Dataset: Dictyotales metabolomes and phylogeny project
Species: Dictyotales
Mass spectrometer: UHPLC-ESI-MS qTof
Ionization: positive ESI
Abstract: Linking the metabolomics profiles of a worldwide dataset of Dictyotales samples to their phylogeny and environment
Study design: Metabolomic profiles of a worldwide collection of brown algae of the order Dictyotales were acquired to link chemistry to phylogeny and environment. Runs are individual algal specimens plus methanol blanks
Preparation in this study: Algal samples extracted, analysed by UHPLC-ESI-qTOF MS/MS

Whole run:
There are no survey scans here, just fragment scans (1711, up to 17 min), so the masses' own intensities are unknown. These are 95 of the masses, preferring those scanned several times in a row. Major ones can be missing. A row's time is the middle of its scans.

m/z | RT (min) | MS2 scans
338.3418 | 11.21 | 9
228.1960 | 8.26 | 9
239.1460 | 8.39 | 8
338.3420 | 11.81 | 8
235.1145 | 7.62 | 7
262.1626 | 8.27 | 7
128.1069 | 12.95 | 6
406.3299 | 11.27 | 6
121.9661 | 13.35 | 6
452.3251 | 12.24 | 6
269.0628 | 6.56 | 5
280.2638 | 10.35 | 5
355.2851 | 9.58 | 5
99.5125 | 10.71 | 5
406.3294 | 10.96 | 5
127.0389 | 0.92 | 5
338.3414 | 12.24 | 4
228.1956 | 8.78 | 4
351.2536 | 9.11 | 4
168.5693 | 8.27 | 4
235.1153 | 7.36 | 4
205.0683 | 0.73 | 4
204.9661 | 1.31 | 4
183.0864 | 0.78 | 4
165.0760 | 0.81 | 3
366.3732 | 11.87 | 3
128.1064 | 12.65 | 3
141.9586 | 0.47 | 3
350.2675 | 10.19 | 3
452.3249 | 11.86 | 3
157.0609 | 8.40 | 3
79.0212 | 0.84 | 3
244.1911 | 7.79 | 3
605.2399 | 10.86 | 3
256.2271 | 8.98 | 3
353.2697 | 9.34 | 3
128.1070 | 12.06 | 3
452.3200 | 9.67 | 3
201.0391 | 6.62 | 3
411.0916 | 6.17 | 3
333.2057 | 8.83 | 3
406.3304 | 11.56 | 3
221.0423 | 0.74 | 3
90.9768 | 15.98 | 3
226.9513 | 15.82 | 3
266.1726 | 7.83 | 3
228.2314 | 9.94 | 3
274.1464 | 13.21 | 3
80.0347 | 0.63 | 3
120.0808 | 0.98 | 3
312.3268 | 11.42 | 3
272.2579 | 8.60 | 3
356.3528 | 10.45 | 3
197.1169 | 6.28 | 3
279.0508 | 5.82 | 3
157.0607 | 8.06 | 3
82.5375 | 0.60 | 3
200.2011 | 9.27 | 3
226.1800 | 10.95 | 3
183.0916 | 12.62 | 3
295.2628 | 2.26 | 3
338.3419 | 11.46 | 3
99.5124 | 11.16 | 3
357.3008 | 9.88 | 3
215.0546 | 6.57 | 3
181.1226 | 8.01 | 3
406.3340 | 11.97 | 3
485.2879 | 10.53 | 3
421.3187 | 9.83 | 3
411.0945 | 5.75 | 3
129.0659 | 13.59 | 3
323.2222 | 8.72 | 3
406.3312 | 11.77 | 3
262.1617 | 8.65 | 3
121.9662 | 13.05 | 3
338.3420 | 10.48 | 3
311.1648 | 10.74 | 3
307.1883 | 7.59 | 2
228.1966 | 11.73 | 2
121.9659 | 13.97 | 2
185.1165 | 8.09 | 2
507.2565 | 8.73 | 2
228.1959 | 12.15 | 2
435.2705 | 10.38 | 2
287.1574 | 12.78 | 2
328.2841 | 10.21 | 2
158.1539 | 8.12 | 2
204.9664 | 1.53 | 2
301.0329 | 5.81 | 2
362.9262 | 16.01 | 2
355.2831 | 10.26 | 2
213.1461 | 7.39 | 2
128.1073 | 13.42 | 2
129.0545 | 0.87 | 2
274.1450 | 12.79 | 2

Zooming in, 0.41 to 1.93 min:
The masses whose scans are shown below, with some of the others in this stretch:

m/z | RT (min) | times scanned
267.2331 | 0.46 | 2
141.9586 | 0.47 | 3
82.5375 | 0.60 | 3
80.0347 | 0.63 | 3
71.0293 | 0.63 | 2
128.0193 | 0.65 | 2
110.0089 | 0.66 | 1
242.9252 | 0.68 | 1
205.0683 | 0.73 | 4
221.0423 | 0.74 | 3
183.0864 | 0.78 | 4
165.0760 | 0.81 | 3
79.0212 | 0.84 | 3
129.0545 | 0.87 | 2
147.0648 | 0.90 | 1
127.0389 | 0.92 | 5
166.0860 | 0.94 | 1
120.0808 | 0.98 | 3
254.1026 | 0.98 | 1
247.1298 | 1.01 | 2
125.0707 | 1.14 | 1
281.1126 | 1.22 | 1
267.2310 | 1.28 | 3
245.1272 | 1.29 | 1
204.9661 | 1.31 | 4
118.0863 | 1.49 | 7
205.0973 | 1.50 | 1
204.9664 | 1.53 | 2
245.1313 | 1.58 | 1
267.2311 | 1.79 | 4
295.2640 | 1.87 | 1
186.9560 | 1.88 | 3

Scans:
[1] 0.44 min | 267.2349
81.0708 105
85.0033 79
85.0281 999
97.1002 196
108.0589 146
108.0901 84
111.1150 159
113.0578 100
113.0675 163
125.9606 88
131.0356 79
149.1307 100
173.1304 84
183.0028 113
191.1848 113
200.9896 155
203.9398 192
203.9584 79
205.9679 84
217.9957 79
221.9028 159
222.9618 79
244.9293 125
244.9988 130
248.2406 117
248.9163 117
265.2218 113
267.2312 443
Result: No confident formula. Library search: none.

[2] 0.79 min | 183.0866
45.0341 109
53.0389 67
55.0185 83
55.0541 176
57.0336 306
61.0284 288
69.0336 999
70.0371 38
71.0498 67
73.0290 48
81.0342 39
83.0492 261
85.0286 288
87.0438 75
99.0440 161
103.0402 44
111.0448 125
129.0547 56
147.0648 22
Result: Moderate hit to Mannitol, OCC(O)C(O)C(O)C(O)CO; C6H14O6 as [M+H]+. The formula is firmer than the structure. Belongs to Organooxygen compounds.
Assigned peaks: 147.0648 = C6H11O4+ (loss of 2 H2O); 129.0547 = C6H9O3+ (loss of 3 H2O); 111.0448 = C6H7O2+; 99.0440 = C5H7O2+; 87.0438 = C4H7O2+; 85.0286 = C4H5O2+; 83.0492 = C5H7O+; 81.0342 = C5H5O+; 73.0290 = C3H5O2+; 71.0498 = C4H7O+; 69.0336 = C4H5O+; 61.0284 = C2H5O2+; 57.0336 = C3H5O+; 55.0541 = C4H7+; 55.0185 = C3H3O+; 53.0389 = C4H5+

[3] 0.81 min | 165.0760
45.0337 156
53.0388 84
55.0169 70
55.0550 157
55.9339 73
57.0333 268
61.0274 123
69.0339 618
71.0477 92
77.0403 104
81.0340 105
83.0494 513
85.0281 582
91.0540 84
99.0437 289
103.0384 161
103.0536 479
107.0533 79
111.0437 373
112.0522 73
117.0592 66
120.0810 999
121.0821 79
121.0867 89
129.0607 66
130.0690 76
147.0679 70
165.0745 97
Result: Comes out with scan 2, and the two masses fit one molecule, C6H14O6, as [M+H]+ there and [M+H-H2O]+ here. Going by this scan only: Mass differences fit 3 H2O to 111.0437. Low-mass fragments fit 103.0536 C8H7+, 103.0384 C4H7O3+, 57.0333 C3H5O+, 55.0550 C4H7+, 45.0337 C2H5O+. No confident formula. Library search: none.

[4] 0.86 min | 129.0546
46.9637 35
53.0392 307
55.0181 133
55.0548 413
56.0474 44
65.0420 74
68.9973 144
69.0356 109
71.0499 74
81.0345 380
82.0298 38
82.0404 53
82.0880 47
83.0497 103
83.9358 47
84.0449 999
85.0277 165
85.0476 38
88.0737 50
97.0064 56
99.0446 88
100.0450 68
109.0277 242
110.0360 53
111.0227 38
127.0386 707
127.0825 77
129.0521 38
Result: Ion C6H9O3+, likely [M+H]+ of C6H8O3; structure open.

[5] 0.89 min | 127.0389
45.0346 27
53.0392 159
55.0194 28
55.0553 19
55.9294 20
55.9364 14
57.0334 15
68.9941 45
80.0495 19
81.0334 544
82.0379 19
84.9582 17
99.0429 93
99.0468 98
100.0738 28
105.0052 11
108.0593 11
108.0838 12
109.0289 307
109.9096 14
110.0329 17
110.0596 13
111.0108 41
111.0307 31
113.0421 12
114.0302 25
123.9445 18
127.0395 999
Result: Ion formula C6H7O3+; adduct and structure open. This scan alone may not settle the call.
Assigned peaks: 127.0395 = precursor; 109.0289 = C6H5O2+ (loss of H2O); 81.0334 = C5H5O+ (loss of CH2O2); 53.0392 = C4H5+ (loss of C2H2O3)

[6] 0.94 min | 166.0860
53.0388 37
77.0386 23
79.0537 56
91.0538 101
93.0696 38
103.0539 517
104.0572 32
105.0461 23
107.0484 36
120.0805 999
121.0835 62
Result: Putatively Phenylalanine (C9H11NO2, [M+H]+): NC(Cc1ccccc1)C(=O)O. Class: Organic acids and derivatives / Carboxylic acids and derivatives.
Assigned peaks: 120.0805 = C8H10N+ phenylalanine immonium; 107.0484 = C7H7O+ (loss of C2H5NO); 103.0539 = C8H7+ (loss of CH5NO2); 93.0696 = C7H9+ (loss of C2H3NO2); 91.0538 = C7H7+ benzyl/tropylium; 79.0537 = C6H7+ (loss of C3H5NO2); 53.0388 = C4H5+

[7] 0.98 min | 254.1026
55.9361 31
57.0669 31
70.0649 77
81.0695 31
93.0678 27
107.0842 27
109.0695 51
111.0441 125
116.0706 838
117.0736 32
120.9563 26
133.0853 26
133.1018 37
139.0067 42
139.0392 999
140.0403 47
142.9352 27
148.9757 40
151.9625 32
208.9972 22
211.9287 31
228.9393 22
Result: Ion C12H16NO5+, likely [M+H]+ of C12H15NO5; structure open. Likely class: Carboxylic acids and derivatives.
Assigned peaks: 139.0392 = C7H7O3+; 116.0706 = C5H10NO2+; 111.0441 = C6H7O2+; 70.0649 = C4H8N+

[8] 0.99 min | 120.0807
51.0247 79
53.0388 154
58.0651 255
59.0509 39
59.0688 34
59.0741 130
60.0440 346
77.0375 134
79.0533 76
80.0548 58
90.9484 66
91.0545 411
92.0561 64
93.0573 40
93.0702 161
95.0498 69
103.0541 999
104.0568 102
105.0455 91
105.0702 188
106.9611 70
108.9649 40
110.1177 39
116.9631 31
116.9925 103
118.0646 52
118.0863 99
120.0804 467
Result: Ion formula C8H10N+; adduct and structure open. May be an in-source fragment.
Assigned peaks: 120.0804 = precursor; 103.0541 = C8H7+ (loss of NH3); 93.0702 = C7H9+ (loss of HCN); 91.0545 = C7H7+ (loss of CH3N); 79.0533 = C6H7+ (loss of C2H3N); 53.0388 = C4H5+ (loss of C4H5N)

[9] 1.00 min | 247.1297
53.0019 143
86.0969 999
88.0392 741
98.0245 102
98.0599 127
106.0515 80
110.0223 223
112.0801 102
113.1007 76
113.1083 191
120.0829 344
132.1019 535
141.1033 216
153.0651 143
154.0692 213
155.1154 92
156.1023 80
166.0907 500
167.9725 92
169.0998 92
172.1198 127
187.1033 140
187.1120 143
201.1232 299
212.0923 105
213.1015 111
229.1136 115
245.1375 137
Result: Tentatively aspartylleucine, CC(C)CC(NC(=O)C(N)CC(=O)O)C(=O)O or a related isomer (C10H18N2O5, [M+H]+). Likely class: Carboxylic acids and derivatives.
Chance of each structure for C10H18N2O5 [M+H]+: aspartylleucine, CC(C)CC(NC(=O)C(N)CC(=O)O)C(=O)O: 0.31; Asp-Ile, CCC(C)C(NC(=O)C(N)CC(=O)O)C(=O)O: 0.04; something else: 0.65
Assigned peaks: 212.0923 = C10H14NO4+ (loss of H2O + NH3); 201.1232 = C9H17N2O3+ (loss of CH2O2); 156.1023 = C8H14NO2+ (loss of C2H5NO3); 153.0651 = C7H9N2O2+; 132.1019 = C6H14NO2+; 98.0599 = C5H8NO+; 98.0245 = C4H4NO2+; 88.0392 = C3H6NO2+; 86.0969 = C5H12N+; 53.0019 = C3HO+

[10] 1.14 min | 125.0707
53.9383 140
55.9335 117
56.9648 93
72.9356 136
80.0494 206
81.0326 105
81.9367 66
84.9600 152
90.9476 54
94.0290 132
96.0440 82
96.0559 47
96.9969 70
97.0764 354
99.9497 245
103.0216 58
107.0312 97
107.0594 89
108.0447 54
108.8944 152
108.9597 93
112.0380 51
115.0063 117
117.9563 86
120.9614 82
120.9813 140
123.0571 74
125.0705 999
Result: Ion C6H9N2O+, likely [M+H]+ of C6H8N2O; structure open.

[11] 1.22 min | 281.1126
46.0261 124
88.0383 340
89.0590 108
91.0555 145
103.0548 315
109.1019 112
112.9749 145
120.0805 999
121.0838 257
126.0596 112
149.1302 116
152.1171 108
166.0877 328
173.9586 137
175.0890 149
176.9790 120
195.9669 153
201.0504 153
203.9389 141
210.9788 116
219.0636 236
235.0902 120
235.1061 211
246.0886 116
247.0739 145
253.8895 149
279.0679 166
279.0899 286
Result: Tentatively Asp-Phe, NC(CC(=O)O)C(=O)NC(Cc1ccccc1)C(=O)O or a related isomer (C13H16N2O5, [M+H]+).

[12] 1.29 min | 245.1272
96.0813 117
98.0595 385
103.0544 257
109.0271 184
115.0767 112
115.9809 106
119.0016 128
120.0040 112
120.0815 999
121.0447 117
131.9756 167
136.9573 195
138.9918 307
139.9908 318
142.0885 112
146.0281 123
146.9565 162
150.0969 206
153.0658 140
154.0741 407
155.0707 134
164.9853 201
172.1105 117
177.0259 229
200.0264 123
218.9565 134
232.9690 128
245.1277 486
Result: Tentatively cyclo(L-Phe-D-Pro), O=C1NC(Cc2ccccc2)C(=O)N2CCCC12 or a related isomer (C14H16N2O2, [M+H]+).

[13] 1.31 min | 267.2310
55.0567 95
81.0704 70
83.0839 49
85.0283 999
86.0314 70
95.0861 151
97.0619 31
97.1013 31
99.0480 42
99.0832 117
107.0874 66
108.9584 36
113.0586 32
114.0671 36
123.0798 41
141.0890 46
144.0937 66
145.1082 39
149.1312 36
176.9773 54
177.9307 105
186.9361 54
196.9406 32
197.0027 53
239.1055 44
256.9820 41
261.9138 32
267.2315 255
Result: Ion formula C17H31O2+; adduct and structure open.
Chance of each structure for C17H30O2 [M+H]+: Hydroprene, CCOC(=O)C=C(C)C=CCC(C)CCCC(C)C: 0.24; something else: 0.76
Assigned peaks: 267.2315 = precursor; 123.0798 = C8H11O+; 95.0861 = C7H11+; 85.0283 = C4H5O2+; 81.0704 = C6H9+

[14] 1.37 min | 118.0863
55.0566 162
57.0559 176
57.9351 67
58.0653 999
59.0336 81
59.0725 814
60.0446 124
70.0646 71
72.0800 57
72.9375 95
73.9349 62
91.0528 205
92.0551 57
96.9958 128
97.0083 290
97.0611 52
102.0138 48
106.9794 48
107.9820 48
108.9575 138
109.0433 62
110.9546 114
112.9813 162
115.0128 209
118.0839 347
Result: Ion formula C5H12NO2+; adduct and structure open.
Assigned peaks: 72.0800 = C4H10N+ (loss of CH2O2); 70.0646 = C4H8N+ (loss of CH4O2); 60.0446 = C2H6NO+ (loss of C3H6O); 58.0653 = C3H8N+ (loss of C2H4O2)

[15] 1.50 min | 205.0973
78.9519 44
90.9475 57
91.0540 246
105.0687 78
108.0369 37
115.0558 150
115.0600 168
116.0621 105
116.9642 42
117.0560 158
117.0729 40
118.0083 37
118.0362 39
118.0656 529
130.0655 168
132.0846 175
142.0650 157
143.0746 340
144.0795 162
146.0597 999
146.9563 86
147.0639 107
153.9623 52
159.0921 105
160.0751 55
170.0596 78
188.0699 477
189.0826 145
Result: Ion C11H13N2O2+, likely [M+H]+ of C11H12N2O2; structure open.
Assigned peaks: 188.0699 = C11H10NO2+ (loss of NH3); 170.0596 = C11H8NO+ (loss of H2O + NH3); 160.0751 = C10H10NO+ (loss of CH3NO); 159.0921 = C10H11N2+ (loss of CH2O2); 146.0597 = C9H8NO+ (loss of C2H5NO); 142.0650 = C10H8N+ (loss of CH5NO2); 130.0655 = C9H8N+ (loss of C2H5NO2); 118.0656 = C8H8N+ (loss of C3H5NO2); 116.0621 = C9H8+•; 91.0540 = C7H7+

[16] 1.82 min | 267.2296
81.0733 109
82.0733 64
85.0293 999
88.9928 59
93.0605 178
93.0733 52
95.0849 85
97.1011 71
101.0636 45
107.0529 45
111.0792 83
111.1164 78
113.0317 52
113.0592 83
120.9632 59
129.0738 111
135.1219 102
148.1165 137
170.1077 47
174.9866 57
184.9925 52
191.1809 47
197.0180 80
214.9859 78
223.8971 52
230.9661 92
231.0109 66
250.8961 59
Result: Tentative composition C17H31O2+. This scan alone may not settle the call.
Chance of each structure for C17H30O2 [M+H]+: Hydroprene, CCOC(=O)C=C(C)C=CCC(C)CCCC(C)C: 0.23; something else: 0.77
Assigned peaks: 113.0592 = C6H9O2+; 111.1164 = C8H15+; 97.1011 = C7H13+; 95.0849 = C7H11+; 85.0293 = C4H5O2+

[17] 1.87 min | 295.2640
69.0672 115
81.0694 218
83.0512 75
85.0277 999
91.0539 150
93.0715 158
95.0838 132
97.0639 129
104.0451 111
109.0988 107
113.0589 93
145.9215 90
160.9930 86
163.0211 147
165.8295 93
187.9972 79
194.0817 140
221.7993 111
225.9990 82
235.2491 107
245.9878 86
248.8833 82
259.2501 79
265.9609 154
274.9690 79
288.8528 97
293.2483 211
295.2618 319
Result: Ion C19H35O2+, likely [M+H]+ of C19H34O2; structure open. This scan alone may not settle the call.
Chance of each structure for C19H34O2 [M+H]+: 6-methyl-2-tridecyl-2,3-dihydropyran-4-one, CCCCCCCCCCCCCC1CC(=O)C=C(C)O1: 0.47; something else: 0.53
Assigned peaks: 295.2618 = precursor; 113.0589 = C6H9O2+; 97.0639 = C6H9O+; 91.0539 = C7H7+; 85.0277 = C4H5O2+; 81.0694 = C6H9+

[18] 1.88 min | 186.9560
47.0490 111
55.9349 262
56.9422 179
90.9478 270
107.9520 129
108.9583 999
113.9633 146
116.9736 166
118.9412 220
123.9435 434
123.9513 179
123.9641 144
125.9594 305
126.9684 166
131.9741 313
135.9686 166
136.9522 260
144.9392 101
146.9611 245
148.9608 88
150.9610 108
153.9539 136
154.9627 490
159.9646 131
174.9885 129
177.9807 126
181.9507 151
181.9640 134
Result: Likely inorganic or metal-containing ion.

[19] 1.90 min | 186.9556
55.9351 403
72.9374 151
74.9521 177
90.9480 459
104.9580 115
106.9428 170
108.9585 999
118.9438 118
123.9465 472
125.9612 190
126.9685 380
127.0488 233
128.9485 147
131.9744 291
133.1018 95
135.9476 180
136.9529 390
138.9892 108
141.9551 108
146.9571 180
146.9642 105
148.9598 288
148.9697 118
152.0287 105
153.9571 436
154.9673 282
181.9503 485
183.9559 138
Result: Likely inorganic or metal-containing ion.

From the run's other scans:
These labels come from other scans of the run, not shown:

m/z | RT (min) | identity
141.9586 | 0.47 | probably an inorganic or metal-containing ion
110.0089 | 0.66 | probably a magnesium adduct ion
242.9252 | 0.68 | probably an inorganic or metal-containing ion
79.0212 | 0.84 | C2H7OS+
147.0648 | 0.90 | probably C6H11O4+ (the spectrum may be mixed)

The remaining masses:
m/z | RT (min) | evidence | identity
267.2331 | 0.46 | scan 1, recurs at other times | unknown (perhaps background, or a peak's tail)
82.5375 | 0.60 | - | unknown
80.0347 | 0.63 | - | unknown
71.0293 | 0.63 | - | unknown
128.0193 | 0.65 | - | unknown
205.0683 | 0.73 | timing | probably [M+Na]+ of the molecule that gives 183.0864 (tentatively Mannitol or an isomer)
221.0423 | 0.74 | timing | probably [M+K]+ of the molecule that gives 183.0864 (tentatively Mannitol or an isomer)
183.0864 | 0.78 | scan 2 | tentatively Mannitol or an isomer, C6H14O6 [M+H]+
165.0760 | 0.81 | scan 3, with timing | probably [M+H-H2O]+ of the molecule that gives 183.0864 (tentatively Mannitol or an isomer)
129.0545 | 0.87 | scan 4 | probably C6H8O3 [M+H]+
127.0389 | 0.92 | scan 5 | probably C6H7O3+
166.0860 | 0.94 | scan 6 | putatively Phenylalanine, C9H11NO2 [M+H]+
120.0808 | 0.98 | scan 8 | C8H10N+
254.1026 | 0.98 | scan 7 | probably C12H15NO5 [M+H]+
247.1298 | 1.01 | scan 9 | tentatively aspartylleucine or an isomer, C10H18N2O5 [M+H]+
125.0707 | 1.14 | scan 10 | probably C6H8N2O [M+H]+
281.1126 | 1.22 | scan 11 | tentatively Asp-Phe or an isomer, C13H16N2O5 [M+H]+
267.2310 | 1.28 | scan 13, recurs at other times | C17H31O2+ (perhaps background, or a peak's tail)
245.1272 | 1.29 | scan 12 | tentatively cyclo(L-Phe-D-Pro) or an isomer, C14H16N2O2 [M+H]+
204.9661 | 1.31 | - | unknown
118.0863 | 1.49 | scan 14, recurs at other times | C5H12NO2+ (perhaps background, or a peak's tail)
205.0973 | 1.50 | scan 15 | probably C11H12N2O2 [M+H]+
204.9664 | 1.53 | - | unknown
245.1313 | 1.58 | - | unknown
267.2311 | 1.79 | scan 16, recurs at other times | tentatively C17H31O2+ (perhaps background, or a peak's tail)
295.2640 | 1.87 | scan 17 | probably C19H34O2 [M+H]+
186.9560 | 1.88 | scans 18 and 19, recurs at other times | probably an inorganic or metal-containing ion (perhaps background, or a peak's tail)

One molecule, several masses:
- At 0.78 min, 4 masses probably come from one molecule, tentatively Mannitol or an isomer (C6H14O6): 183.0864 [M+H]+, 205.0683 [M+Na]+, 221.0423 [M+K]+ and 165.0760 [M+H-H2O]+.